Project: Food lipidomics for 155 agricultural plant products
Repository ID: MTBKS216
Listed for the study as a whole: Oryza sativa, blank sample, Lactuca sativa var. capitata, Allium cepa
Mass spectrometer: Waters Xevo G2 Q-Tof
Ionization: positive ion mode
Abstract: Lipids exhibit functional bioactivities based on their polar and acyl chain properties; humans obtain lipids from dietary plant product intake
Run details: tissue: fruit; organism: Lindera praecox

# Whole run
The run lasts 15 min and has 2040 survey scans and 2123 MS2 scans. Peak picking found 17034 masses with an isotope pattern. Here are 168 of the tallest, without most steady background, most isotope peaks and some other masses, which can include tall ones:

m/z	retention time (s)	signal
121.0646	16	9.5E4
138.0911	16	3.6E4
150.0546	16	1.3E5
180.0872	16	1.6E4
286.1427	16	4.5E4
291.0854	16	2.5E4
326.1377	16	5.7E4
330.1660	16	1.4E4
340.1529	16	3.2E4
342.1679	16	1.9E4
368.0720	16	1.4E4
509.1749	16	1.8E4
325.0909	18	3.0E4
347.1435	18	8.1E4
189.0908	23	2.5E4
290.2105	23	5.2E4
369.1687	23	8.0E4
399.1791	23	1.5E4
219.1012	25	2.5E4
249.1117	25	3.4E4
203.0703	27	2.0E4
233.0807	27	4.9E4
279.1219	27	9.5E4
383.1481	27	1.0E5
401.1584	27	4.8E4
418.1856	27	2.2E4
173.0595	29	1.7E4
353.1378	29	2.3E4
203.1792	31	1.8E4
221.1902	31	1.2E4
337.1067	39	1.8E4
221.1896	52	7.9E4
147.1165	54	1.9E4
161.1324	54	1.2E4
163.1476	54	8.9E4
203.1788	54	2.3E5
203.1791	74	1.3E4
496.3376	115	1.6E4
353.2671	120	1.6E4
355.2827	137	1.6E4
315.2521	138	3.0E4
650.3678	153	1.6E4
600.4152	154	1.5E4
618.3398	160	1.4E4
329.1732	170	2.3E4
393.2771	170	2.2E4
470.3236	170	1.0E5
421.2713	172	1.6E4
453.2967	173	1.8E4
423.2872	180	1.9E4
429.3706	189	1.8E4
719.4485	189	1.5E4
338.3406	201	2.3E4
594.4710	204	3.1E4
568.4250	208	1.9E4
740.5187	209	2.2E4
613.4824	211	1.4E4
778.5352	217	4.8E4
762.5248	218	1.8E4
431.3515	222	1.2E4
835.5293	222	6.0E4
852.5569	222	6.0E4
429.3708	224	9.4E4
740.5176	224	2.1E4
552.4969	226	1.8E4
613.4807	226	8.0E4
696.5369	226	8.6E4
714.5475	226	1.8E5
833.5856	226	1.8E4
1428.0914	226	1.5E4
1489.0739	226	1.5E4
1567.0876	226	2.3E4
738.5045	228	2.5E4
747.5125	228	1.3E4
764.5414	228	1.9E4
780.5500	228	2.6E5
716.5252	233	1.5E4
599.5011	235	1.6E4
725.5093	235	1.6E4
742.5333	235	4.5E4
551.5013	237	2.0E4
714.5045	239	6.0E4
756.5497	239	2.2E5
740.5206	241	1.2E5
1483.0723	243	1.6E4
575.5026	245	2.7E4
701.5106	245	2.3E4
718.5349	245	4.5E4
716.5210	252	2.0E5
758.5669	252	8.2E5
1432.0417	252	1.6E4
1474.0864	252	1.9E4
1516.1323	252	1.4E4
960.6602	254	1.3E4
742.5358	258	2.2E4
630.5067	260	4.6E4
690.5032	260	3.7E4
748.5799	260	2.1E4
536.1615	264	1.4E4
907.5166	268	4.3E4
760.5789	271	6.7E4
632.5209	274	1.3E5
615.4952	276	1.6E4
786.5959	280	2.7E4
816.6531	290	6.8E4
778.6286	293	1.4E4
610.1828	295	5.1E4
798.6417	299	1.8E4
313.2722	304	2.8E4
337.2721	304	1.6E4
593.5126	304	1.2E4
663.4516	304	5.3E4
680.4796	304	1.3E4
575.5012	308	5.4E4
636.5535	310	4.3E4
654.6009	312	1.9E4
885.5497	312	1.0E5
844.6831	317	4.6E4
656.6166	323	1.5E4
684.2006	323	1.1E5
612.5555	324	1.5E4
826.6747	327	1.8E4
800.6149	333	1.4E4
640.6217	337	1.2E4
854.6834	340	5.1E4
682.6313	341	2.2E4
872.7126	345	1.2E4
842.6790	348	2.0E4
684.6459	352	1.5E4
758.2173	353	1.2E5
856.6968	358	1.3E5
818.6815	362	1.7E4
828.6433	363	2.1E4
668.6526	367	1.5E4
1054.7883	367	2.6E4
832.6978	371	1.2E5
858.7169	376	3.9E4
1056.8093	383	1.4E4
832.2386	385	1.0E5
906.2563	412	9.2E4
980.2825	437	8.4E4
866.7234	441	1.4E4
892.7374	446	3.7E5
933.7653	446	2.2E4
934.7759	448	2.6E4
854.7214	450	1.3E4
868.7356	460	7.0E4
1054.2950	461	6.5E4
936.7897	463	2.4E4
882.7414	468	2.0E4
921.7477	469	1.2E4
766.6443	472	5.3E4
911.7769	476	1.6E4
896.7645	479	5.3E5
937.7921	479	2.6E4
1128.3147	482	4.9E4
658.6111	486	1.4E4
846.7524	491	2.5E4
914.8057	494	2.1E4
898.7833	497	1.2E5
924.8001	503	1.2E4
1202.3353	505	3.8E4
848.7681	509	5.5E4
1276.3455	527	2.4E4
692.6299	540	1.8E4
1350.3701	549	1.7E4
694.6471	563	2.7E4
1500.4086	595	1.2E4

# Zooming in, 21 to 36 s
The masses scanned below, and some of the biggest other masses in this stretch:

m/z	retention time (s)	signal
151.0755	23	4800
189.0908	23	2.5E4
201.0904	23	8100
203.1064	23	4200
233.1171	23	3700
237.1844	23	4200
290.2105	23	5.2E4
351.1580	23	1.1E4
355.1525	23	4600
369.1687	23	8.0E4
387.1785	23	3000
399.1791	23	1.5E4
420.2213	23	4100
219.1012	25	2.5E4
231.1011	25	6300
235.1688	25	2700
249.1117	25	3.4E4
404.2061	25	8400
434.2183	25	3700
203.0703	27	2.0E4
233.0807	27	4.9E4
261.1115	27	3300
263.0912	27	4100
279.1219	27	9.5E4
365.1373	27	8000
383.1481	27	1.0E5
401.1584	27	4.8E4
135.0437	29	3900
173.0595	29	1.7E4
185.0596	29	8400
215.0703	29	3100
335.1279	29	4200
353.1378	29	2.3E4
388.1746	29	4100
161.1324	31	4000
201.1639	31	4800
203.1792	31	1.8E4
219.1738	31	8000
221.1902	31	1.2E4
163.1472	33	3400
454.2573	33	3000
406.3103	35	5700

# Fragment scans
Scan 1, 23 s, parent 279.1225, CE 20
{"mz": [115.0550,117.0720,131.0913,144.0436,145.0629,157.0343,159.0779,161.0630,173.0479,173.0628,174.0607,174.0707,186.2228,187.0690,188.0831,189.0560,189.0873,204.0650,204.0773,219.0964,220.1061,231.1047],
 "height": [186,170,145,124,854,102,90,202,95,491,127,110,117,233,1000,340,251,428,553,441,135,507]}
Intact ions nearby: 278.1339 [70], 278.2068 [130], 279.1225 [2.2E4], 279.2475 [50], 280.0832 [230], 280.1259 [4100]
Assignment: Best ion formula, uncertain: C15H19O5+. This scan alone may not settle the call. Much of the strong signal is not assigned to this ion.

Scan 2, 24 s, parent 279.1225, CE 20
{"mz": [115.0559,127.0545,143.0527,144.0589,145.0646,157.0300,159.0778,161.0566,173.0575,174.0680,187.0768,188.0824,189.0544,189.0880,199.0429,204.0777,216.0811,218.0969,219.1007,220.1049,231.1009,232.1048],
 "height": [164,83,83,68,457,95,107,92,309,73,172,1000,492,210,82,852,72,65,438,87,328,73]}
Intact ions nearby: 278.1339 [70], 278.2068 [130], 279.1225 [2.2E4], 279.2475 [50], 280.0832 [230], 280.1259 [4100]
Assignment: C15H19O5+; most likely C15H18O5 as [M+H]+. No structure assigned.
Assigned peaks:
  231.1009: C14H15O3+ (CH4O2 lost)
  219.1007: C13H15O3+ (C2H4O2 lost)
  189.0544: C11H9O3+ (C4H10O2 lost)
  187.0768: C12H11O2+ (C3H8O3 lost)
  145.0646: C10H9O+ (C5H10O4 lost)
  127.0545: C10H7+ (C5H12O5 lost)
  115.0559: C9H7+ (C6H12O5 lost)

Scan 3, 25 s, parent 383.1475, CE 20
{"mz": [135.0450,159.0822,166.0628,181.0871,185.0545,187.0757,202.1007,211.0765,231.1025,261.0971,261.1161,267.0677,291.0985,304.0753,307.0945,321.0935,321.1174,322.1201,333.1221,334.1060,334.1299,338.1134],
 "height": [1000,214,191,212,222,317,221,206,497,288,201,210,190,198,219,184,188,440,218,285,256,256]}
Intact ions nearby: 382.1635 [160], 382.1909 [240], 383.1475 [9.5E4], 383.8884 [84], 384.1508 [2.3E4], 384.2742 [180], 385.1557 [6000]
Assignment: Best ion formula, uncertain: C22H23O6+.
Candidates for C22H24O7 [M+H-H2O]+, with the chance of each:
  aschantin, COc1cc(C2OCC3C(c4ccc5c(c4)OCO5)OCC23)cc(OC)c1OC 0.22
  not listed 0.78
Assigned peaks:
  307.0945: C19H15O4+ (C3H8O2 lost)
  291.0985: C19H15O3+ (C3H8O3 lost)
  267.0677: C16H11O4+ (C6H12O2 lost)
  231.1025: C14H15O3+ (C8H8O3 lost)
  211.0765: C14H11O2+ (C8H12O4 lost)
  187.0757: C12H11O2+ (C10H12O4 lost)
  181.0871: C10H13O3+
  135.0450: C8H7O2+

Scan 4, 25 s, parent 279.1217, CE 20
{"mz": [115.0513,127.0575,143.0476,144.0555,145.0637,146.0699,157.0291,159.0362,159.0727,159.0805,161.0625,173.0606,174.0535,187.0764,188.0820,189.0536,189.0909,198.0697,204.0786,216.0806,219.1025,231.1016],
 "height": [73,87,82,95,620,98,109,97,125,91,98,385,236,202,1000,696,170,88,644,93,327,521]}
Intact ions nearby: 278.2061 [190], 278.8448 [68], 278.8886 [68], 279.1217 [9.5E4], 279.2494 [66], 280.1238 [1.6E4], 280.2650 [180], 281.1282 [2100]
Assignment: C15H19O5+; most likely C15H18O5 as [M+H]+. No structure assigned.
Assigned peaks:
  231.1016: C14H15O3+ (CH4O2 lost)
  219.1025: C13H15O3+ (C2H4O2 lost)
  189.0909: C12H13O2+ (C3H6O3 lost)
  189.0536: C11H9O3+ (C4H10O2 lost)
  187.0764: C12H11O2+ (C3H8O3 lost)
  173.0606: C11H9O2+ (C4H10O3 lost)
  159.0805: C11H11O+ (C4H8O4 lost)
  145.0637: C10H9O+ (C5H10O4 lost)
  143.0476: C10H7O+ (C5H12O4 lost)

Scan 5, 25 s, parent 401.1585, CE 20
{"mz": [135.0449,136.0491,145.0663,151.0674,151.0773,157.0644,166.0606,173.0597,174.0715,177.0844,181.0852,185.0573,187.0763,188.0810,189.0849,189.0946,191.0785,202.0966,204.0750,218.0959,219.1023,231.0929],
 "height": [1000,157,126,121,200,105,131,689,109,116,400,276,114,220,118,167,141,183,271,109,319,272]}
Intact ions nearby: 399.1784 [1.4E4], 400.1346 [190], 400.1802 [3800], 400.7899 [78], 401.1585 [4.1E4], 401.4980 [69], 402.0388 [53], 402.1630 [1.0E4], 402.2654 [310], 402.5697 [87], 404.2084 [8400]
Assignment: [M+H]+ of C22H24O7; a weak lead is aschantin, COc1cc(C2OCC3C(c4ccc5c(c4)OCO5)OCC23)cc(OC)c1OC or something close to it. This scan alone may not settle the call.
Candidates for C22H24O7 [M+H]+, with the chance of each:
  aschantin, COc1cc(C2OCC3C(c4ccc5c(c4)OCO5)OCC23)cc(OC)c1OC 0.07
  COc1ccc(C2OCC3C(c4ccc5c(c4)OCO5)OCC23)c(OC)c1OC 0.05
  COc1cc(C2OCC3C(c4ccc5c(c4)OCO5)COC23)cc(OC)c1OC 0.03
  not listed 0.85
Assigned peaks:
  219.1023: C13H15O3+ (C9H10O4 lost)
  187.0763: C12H11O2+
  181.0852: C10H13O3+
  173.0597: C11H9O2+
  157.0644: C11H9O+
  145.0663: C10H9O+
  135.0449: C8H7O2+

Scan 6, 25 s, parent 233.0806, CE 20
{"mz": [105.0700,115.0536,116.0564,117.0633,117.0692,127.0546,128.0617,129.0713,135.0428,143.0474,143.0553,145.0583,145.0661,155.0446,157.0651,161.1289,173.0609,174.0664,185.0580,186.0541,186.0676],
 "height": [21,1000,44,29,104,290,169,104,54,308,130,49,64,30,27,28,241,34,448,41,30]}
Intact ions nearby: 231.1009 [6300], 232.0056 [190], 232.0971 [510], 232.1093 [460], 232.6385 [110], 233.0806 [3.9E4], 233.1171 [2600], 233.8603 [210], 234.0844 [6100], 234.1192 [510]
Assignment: Composition C13H13O4+; not identified further.
Candidates for C13H12O4 [M+H]+, with the chance of each:
  methyl (2E,4E)-5-(1,3-benzodioxol-5-yl)penta-2,4-dienoate, COC(=O)C=CC=Cc1ccc2c(c1)OCO2 0.06
  O=C1CC2Cc3cc4c(cc3CC2O1)OCO4 0.04
  5-(1,3-benzodioxol-5-yl)-3-methylpenta-2,4-dienoic acid, CC(C=Cc1ccc2c(c1)OCO2)=CC(=O)O 0.04
  not listed 0.86
Assigned peaks:
  185.0580: C12H9O2+ (CH4O2 lost)
  173.0609: C11H9O2+ (C2H4O2 lost)
  145.0661: C10H9O+ (C3H4O3 lost)
  135.0428: C8H7O2+ (C5H6O2 lost)
  129.0713: C10H9+ (C3H4O4 lost)
  127.0546: C10H7+ (C3H6O4 lost)
  117.0692: C9H9+ (C4H4O4 lost)
  115.0536: C9H7+ (C4H6O4 lost)

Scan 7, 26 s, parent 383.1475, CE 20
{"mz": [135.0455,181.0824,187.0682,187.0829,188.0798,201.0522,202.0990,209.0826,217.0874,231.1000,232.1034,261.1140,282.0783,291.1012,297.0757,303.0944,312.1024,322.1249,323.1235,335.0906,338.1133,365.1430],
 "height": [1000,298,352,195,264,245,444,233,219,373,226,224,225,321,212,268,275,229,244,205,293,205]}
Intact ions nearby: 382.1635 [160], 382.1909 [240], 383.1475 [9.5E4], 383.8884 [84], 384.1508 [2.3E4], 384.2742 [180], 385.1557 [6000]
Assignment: Best ion formula, uncertain: C22H23O6+. This scan alone may not settle the call. Much of the strong signal is not assigned to this ion.

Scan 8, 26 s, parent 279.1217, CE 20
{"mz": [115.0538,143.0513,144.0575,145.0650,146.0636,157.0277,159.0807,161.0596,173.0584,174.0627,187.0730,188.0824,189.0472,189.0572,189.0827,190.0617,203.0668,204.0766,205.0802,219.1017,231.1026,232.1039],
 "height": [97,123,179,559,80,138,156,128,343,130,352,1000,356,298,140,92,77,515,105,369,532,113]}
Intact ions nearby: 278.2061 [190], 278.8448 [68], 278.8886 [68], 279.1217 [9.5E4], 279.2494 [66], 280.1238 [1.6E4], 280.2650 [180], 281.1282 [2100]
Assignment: C15H19O5+; most likely C15H18O5 as [M+H]+. No structure assigned.
Assigned peaks:
  231.1026: C14H15O3+ (CH4O2 lost)
  219.1017: C13H15O3+ (C2H4O2 lost)
  173.0584: C11H9O2+ (C4H10O3 lost)
  161.0596: C10H9O2+ (C5H10O3 lost)
  159.0807: C11H11O+ (C4H8O4 lost)
  145.0650: C10H9O+ (C5H10O4 lost)
  115.0538: C9H7+ (C6H12O5 lost)

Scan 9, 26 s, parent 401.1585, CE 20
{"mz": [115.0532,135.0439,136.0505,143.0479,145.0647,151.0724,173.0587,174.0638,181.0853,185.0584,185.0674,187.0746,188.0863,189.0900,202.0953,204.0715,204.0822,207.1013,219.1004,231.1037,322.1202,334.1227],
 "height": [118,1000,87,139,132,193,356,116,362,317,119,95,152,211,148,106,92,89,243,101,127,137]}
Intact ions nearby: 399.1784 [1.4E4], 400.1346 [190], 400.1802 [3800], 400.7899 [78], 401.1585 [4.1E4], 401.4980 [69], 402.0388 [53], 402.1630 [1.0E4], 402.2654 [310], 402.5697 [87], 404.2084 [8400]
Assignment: [M+H]+ of C22H24O7; best candidate, uncertain: aschantin, COc1cc(C2OCC3C(c4ccc5c(c4)OCO5)OCC23)cc(OC)c1OC. Likely class: Furanoid lignans.
Candidates for C22H24O7 [M+H]+, with the chance of each:
  aschantin, COc1cc(C2OCC3C(c4ccc5c(c4)OCO5)OCC23)cc(OC)c1OC 0.57
  COc1ccc(C2OCC3C(c4ccc5c(c4)OCO5)OCC23)c(OC)c1OC 0.04
  not listed 0.39
Assigned peaks:
  231.1037: C14H15O3+ (C8H10O4 lost)
  219.1004: C13H15O3+ (C9H10O4 lost)
  207.1013: C12H15O3+ (C10H10O4 lost)
  189.0900: C12H13O2+
  187.0746: C12H11O2+
  185.0674: C5H13O7+
  185.0584: C12H9O2+
  181.0853: C10H13O3+
  173.0587: C11H9O2+
  145.0647: C10H9O+
  143.0479: C10H7O+
  135.0439: C8H7O2+
  115.0532: C9H7+

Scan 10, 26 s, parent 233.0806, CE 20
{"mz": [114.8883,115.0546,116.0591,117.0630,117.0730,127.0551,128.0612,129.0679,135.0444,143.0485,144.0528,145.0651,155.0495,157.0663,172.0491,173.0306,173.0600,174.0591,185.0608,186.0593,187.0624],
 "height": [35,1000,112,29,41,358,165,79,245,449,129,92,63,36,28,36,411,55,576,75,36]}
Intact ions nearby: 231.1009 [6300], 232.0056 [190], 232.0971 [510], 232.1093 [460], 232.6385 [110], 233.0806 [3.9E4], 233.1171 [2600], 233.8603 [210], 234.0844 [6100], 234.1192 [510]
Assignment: Composition C13H13O4+; not identified further.
Candidates for C13H12O4 [M+H]+, with the chance of each:
  methyl (2E,4E)-5-(1,3-benzodioxol-5-yl)penta-2,4-dienoate, COC(=O)C=CC=Cc1ccc2c(c1)OCO2 0.06
  O=C1CC2Cc3cc4c(cc3CC2O1)OCO4 0.04
  5-(1,3-benzodioxol-5-yl)-3-methylpenta-2,4-dienoic acid, CC(C=Cc1ccc2c(c1)OCO2)=CC(=O)O 0.04
  not listed 0.86
Assigned peaks:
  185.0608: C12H9O2+ (CH4O2 lost)
  173.0600: C11H9O2+ (C2H4O2 lost)
  155.0495: C11H7O+ (C2H6O3 lost)
  145.0651: C10H9O+ (C3H4O3 lost)
  143.0485: C10H7O+ (C3H6O3 lost)
  135.0444: C8H7O2+ (C5H6O2 lost)
  127.0551: C10H7+ (C3H6O4 lost)
  115.0546: C9H7+ (C4H6O4 lost)

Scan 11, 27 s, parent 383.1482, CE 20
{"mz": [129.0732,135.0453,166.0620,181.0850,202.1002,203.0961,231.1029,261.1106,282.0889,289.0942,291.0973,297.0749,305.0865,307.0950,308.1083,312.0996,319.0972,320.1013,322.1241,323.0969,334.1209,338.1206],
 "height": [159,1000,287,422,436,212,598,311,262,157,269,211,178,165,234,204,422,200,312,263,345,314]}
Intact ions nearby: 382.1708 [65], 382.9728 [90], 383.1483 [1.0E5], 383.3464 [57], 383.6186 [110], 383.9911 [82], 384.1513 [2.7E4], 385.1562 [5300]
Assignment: Best ion formula, uncertain: C22H23O6+. This scan alone may not settle the call.
Candidates, with the chance of each:
  aschantin, COc1cc(C2OCC3C(c4ccc5c(c4)OCO5)OCC23)cc(OC)c1OC as [M+H-H2O]+ 0.06
  Picropodophyllol, COc1cc(C2c3cc4c(cc3C(O)C(CO)C2CO)OCO4)cc(OC)c1OC as [M+H-2H2O]+ 0.06
  not listed 0.88
Assigned peaks:
  319.0972: C20H15O4+
  307.0950: C19H15O4+ (C3H8O2 lost)
  297.0749: C17H13O5+ (C5H10O lost)
  261.1106: C15H17O4+ (C7H6O2 lost)
  231.1029: C14H15O3+ (C8H8O3 lost)
  181.0850: C10H13O3+
  135.0453: C8H7O2+

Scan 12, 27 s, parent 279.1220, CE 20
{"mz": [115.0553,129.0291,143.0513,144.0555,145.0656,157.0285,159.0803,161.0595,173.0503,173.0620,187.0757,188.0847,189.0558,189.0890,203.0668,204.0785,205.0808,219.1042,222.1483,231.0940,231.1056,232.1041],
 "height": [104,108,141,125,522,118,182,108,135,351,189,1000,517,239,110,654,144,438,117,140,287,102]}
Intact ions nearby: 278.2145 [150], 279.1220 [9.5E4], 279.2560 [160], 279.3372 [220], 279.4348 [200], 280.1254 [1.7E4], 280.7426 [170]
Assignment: C15H19O5+; most likely C15H18O5 as [M+H]+. No structure assigned.
Assigned peaks:
  189.0558: C11H9O3+ (C4H10O2 lost)
  187.0757: C12H11O2+ (C3H8O3 lost)
  161.0595: C10H9O2+ (C5H10O3 lost)
  159.0803: C11H11O+ (C4H8O4 lost)
  145.0656: C10H9O+ (C5H10O4 lost)
  115.0553: C9H7+ (C6H12O5 lost)

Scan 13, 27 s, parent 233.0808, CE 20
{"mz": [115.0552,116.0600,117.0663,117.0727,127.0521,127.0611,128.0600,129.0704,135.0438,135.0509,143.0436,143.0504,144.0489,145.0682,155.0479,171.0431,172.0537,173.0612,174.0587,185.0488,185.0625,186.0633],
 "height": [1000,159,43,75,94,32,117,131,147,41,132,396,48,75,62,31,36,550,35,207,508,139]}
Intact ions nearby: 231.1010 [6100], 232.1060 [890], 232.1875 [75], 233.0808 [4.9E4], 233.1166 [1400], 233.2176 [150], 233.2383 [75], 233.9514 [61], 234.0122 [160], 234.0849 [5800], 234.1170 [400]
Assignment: C13H13O4+; most likely C13H12O4 as [M+H]+. No structure assigned. This scan alone may not settle the call.
Candidates, with the chance of each:
  Samin, OC1OCC2C(c3ccc4c(c3)OCO4)OCC12 as [M+H-H2O]+ 0.07
  O=C1CC(C=Cc2ccc3c(c2)OCO3)CO1 as [M+H]+ (in silico) 0.04
  5-(1,3-benzodioxol-5-yl)-3-methylpenta-2,4-dienoic acid, CC(C=Cc1ccc2c(c1)OCO2)=CC(=O)O as [M+H]+ 0.04
  not listed 0.85
Assigned peaks:
  173.0612: C11H9O2+ (C2H4O2 lost)
  155.0479: C11H7O+ (C2H6O3 lost)
  143.0504: C10H7O+ (C3H6O3 lost)
  135.0438: C8H7O2+ (C5H6O2 lost)
  129.0704: C10H9+ (C3H4O4 lost)
  115.0552: C9H7+ (C4H6O4 lost)

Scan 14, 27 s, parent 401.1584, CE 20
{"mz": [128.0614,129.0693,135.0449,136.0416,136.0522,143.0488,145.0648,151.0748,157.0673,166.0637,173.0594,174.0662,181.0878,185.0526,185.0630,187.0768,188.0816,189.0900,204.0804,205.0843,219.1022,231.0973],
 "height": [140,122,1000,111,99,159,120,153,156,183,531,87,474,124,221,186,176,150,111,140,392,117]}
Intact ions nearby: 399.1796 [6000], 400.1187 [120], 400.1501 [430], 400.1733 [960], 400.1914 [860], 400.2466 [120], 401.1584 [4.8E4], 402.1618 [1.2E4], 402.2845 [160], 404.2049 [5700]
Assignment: [M+H]+ of C22H24O7; best candidate, uncertain: aschantin, COc1cc(C2OCC3C(c4ccc5c(c4)OCO5)OCC23)cc(OC)c1OC. Likely class: Furanoid lignans.
Candidates for C22H24O7 [M+H]+, with the chance of each:
  aschantin, COc1cc(C2OCC3C(c4ccc5c(c4)OCO5)OCC23)cc(OC)c1OC 0.57
  COc1ccc(C2OCC3C(c4ccc5c(c4)OCO5)OCC23)c(OC)c1OC 0.04
  not listed 0.39
Assigned peaks:
  219.1022: C13H15O3+ (C9H10O4 lost)
  205.0843: C12H13O3+ (C10H12O4 lost)
  189.0900: C12H13O2+
  187.0768: C12H11O2+
  181.0878: C10H13O3+
  173.0594: C11H9O2+
  151.0748: C9H11O2+
  145.0648: C10H9O+
  143.0488: C10H7O+
  135.0449: C8H7O2+
  129.0693: C10H9+

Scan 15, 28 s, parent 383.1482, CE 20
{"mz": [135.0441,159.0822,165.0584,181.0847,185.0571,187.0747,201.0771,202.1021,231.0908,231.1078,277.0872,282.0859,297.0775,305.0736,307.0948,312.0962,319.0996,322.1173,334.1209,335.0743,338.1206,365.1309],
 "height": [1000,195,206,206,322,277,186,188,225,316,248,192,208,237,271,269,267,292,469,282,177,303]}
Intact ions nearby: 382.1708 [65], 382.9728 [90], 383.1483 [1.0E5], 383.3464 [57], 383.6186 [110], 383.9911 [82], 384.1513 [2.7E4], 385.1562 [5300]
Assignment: Best ion formula, uncertain: C22H23O6+.
Candidates, with the chance of each:
  aschantin, COc1cc(C2OCC3C(c4ccc5c(c4)OCO5)OCC23)cc(OC)c1OC as [M+H-H2O]+ 0.09
  Picropodophyllol, COc1cc(C2c3cc4c(cc3C(O)C(CO)C2CO)OCO4)cc(OC)c1OC as [M+H-2H2O]+ 0.08
  not listed 0.83
Assigned peaks:
  319.0996: C20H15O4+
  307.0948: C19H15O4+ (C3H8O2 lost)
  297.0775: C17H13O5+ (C5H10O lost)
  277.0872: C18H13O3+ (C4H10O3 lost)
  201.0771: C9H13O5+ (C13H10O lost)
  187.0747: C12H11O2+ (C10H12O4 lost)
  181.0847: C10H13O3+
  135.0441: C8H7O2+

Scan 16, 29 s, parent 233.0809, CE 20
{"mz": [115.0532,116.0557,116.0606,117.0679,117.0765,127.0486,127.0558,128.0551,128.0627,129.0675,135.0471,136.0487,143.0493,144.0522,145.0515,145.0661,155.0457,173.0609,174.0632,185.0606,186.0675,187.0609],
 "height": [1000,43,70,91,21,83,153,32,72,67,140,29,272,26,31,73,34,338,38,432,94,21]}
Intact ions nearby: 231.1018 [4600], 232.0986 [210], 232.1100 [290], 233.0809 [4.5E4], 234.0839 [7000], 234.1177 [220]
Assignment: Composition C13H13O4+; not identified further.
Candidates for C13H12O4 [M+H]+, with the chance of each:
  methyl (2E,4E)-5-(1,3-benzodioxol-5-yl)penta-2,4-dienoate, COC(=O)C=CC=Cc1ccc2c(c1)OCO2 0.06
  O=C1CC2Cc3cc4c(cc3CC2O1)OCO4 0.04
  5-(1,3-benzodioxol-5-yl)-3-methylpenta-2,4-dienoic acid, CC(C=Cc1ccc2c(c1)OCO2)=CC(=O)O 0.04
  not listed 0.86
Assigned peaks:
  185.0606: C12H9O2+ (CH4O2 lost)
  173.0609: C11H9O2+ (C2H4O2 lost)
  145.0661: C10H9O+ (C3H4O3 lost)
  143.0493: C10H7O+ (C3H6O3 lost)
  127.0558: C10H7+ (C3H6O4 lost)
  115.0532: C9H7+ (C4H6O4 lost)

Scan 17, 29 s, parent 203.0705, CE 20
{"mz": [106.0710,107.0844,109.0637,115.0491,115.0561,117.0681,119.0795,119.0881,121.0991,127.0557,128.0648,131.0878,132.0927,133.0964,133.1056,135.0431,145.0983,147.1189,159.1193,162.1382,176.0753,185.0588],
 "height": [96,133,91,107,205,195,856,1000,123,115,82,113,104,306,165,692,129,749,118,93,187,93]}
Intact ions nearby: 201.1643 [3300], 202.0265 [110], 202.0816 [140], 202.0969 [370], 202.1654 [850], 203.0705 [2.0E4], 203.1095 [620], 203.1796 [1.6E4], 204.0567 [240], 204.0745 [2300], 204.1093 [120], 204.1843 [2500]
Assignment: Composition C12H11O3+; not identified further. This scan alone may not settle the call. Much of the strong signal is not assigned to this ion.

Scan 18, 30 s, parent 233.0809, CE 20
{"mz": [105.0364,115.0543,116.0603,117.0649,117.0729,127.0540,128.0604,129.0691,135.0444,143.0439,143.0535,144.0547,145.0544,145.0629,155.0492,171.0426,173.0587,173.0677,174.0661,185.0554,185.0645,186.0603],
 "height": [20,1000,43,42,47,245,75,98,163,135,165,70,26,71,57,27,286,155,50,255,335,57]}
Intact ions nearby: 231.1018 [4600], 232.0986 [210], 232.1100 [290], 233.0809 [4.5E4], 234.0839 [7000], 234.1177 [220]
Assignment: Composition C13H13O4+; not identified further.
Candidates for C13H12O4 [M+H]+, with the chance of each:
  methyl (2E,4E)-5-(1,3-benzodioxol-5-yl)penta-2,4-dienoate, COC(=O)C=CC=Cc1ccc2c(c1)OCO2 0.06
  O=C1CC2Cc3cc4c(cc3CC2O1)OCO4 0.04
  5-(1,3-benzodioxol-5-yl)-3-methylpenta-2,4-dienoic acid, CC(C=Cc1ccc2c(c1)OCO2)=CC(=O)O 0.04
  not listed 0.86
Assigned peaks:
  173.0587: C11H9O2+ (C2H4O2 lost)
  155.0492: C11H7O+ (C2H6O3 lost)
  135.0444: C8H7O2+ (C5H6O2 lost)
  129.0691: C10H9+ (C3H4O4 lost)
  127.0540: C10H7+ (C3H6O4 lost)
  115.0543: C9H7+ (C4H6O4 lost)

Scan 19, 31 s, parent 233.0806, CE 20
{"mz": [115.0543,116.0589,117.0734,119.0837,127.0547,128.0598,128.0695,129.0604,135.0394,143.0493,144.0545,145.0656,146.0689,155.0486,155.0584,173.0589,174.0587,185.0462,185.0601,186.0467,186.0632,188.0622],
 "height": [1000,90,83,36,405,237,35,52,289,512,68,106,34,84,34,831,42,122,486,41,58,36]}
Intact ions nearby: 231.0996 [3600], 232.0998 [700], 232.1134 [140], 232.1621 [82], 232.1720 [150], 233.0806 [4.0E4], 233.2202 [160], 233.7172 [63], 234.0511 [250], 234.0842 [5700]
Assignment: Composition C13H13O4+; not identified further.
Candidates for C13H12O4 [M+H]+, with the chance of each:
  methyl (2E,4E)-5-(1,3-benzodioxol-5-yl)penta-2,4-dienoate, COC(=O)C=CC=Cc1ccc2c(c1)OCO2 0.06
  O=C1CC2Cc3cc4c(cc3CC2O1)OCO4 0.04
  5-(1,3-benzodioxol-5-yl)-3-methylpenta-2,4-dienoic acid, CC(C=Cc1ccc2c(c1)OCO2)=CC(=O)O 0.04
  not listed 0.86
Assigned peaks:
  185.0601: C12H9O2+ (CH4O2 lost)
  173.0589: C11H9O2+ (C2H4O2 lost)
  155.0486: C11H7O+ (C2H6O3 lost)
  145.0656: C10H9O+ (C3H4O3 lost)
  143.0493: C10H7O+ (C3H6O3 lost)
  127.0547: C10H7+ (C3H6O4 lost)
  115.0543: C9H7+ (C4H6O4 lost)

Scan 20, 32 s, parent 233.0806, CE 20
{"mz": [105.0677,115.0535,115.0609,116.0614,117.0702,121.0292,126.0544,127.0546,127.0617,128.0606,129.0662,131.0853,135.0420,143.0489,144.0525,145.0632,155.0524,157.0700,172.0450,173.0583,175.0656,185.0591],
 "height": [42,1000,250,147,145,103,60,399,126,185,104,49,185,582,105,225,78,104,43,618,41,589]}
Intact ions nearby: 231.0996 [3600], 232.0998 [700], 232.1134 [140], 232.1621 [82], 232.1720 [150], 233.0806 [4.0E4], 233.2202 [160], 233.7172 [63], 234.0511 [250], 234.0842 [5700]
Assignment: Composition C13H13O4+; not identified further.
Candidates for C13H12O4 [M+H]+, with the chance of each:
  methyl (2E,4E)-5-(1,3-benzodioxol-5-yl)penta-2,4-dienoate, COC(=O)C=CC=Cc1ccc2c(c1)OCO2 0.06
  O=C1CC2Cc3cc4c(cc3CC2O1)OCO4 0.04
  5-(1,3-benzodioxol-5-yl)-3-methylpenta-2,4-dienoic acid, CC(C=Cc1ccc2c(c1)OCO2)=CC(=O)O 0.04
  not listed 0.86
Assigned peaks:
  185.0591: C12H9O2+ (CH4O2 lost)
  173.0583: C11H9O2+ (C2H4O2 lost)
  145.0632: C10H9O+ (C3H4O3 lost)
  143.0489: C10H7O+ (C3H6O3 lost)
  131.0853: C10H11+ (C3H2O4 lost)
  127.0546: C10H7+ (C3H6O4 lost)
  121.0292: C7H5O2+ (C6H8O2 lost)
  117.0702: C9H9+ (C4H4O4 lost)
  115.0535: C9H7+ (C4H6O4 lost)

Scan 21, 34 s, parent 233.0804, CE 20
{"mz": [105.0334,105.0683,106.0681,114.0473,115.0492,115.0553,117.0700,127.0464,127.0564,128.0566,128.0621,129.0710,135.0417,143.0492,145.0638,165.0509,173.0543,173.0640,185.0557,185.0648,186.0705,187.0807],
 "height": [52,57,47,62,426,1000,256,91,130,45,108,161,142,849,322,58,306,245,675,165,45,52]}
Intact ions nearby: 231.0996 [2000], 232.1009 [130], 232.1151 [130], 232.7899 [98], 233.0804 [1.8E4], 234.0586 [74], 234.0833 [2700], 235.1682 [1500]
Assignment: Composition C13H13O4+; not identified further.
Assigned peaks:
  145.0638: C10H9O+ (C3H4O3 lost)
  143.0492: C10H7O+ (C3H6O3 lost)
  129.0710: C10H9+ (C3H4O4 lost)
  117.0700: C9H9+ (C4H4O4 lost)
  115.0553: C9H7+ (C4H6O4 lost)
  105.0683: C8H9+ (C5H4O4 lost)
  105.0334: C7H5O+ (C6H8O3 lost)

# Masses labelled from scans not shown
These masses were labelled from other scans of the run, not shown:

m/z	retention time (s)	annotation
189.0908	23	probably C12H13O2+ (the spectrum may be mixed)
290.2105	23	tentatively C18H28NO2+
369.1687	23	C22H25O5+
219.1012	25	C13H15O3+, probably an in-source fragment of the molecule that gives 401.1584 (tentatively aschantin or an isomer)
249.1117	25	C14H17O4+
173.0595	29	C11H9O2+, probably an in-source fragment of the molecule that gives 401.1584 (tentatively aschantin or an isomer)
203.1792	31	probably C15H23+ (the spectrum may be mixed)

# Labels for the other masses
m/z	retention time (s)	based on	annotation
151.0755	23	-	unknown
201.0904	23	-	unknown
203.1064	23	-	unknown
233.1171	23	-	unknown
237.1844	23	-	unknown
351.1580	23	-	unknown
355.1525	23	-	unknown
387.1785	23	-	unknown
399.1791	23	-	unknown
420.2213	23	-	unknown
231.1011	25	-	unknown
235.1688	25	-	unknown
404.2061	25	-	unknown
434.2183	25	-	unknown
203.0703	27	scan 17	probably C12H11O3+ (the spectrum may be mixed)
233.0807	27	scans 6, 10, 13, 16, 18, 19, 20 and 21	probably C13H12O4 [M+H]+
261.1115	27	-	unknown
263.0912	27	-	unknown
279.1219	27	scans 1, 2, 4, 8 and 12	probably C15H18O5 [M+H]+
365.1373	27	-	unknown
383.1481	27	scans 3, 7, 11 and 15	tentatively C22H23O6+
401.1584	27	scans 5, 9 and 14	tentatively aschantin or an isomer, C22H24O7 [M+H]+
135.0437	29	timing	probably an in-source fragment of the molecule that gives 401.1584 (tentatively aschantin or an isomer)
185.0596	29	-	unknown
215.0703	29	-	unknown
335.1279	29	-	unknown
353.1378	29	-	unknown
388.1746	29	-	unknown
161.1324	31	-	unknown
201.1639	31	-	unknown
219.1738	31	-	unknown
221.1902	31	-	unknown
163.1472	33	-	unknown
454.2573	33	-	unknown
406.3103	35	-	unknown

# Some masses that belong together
- At 27 s, 4 masses probably come from one molecule, tentatively aschantin or an isomer (C22H24O7): 401.1584 [M+H]+, 135.0437 fragment, 173.0595 fragment and 219.1012 fragment.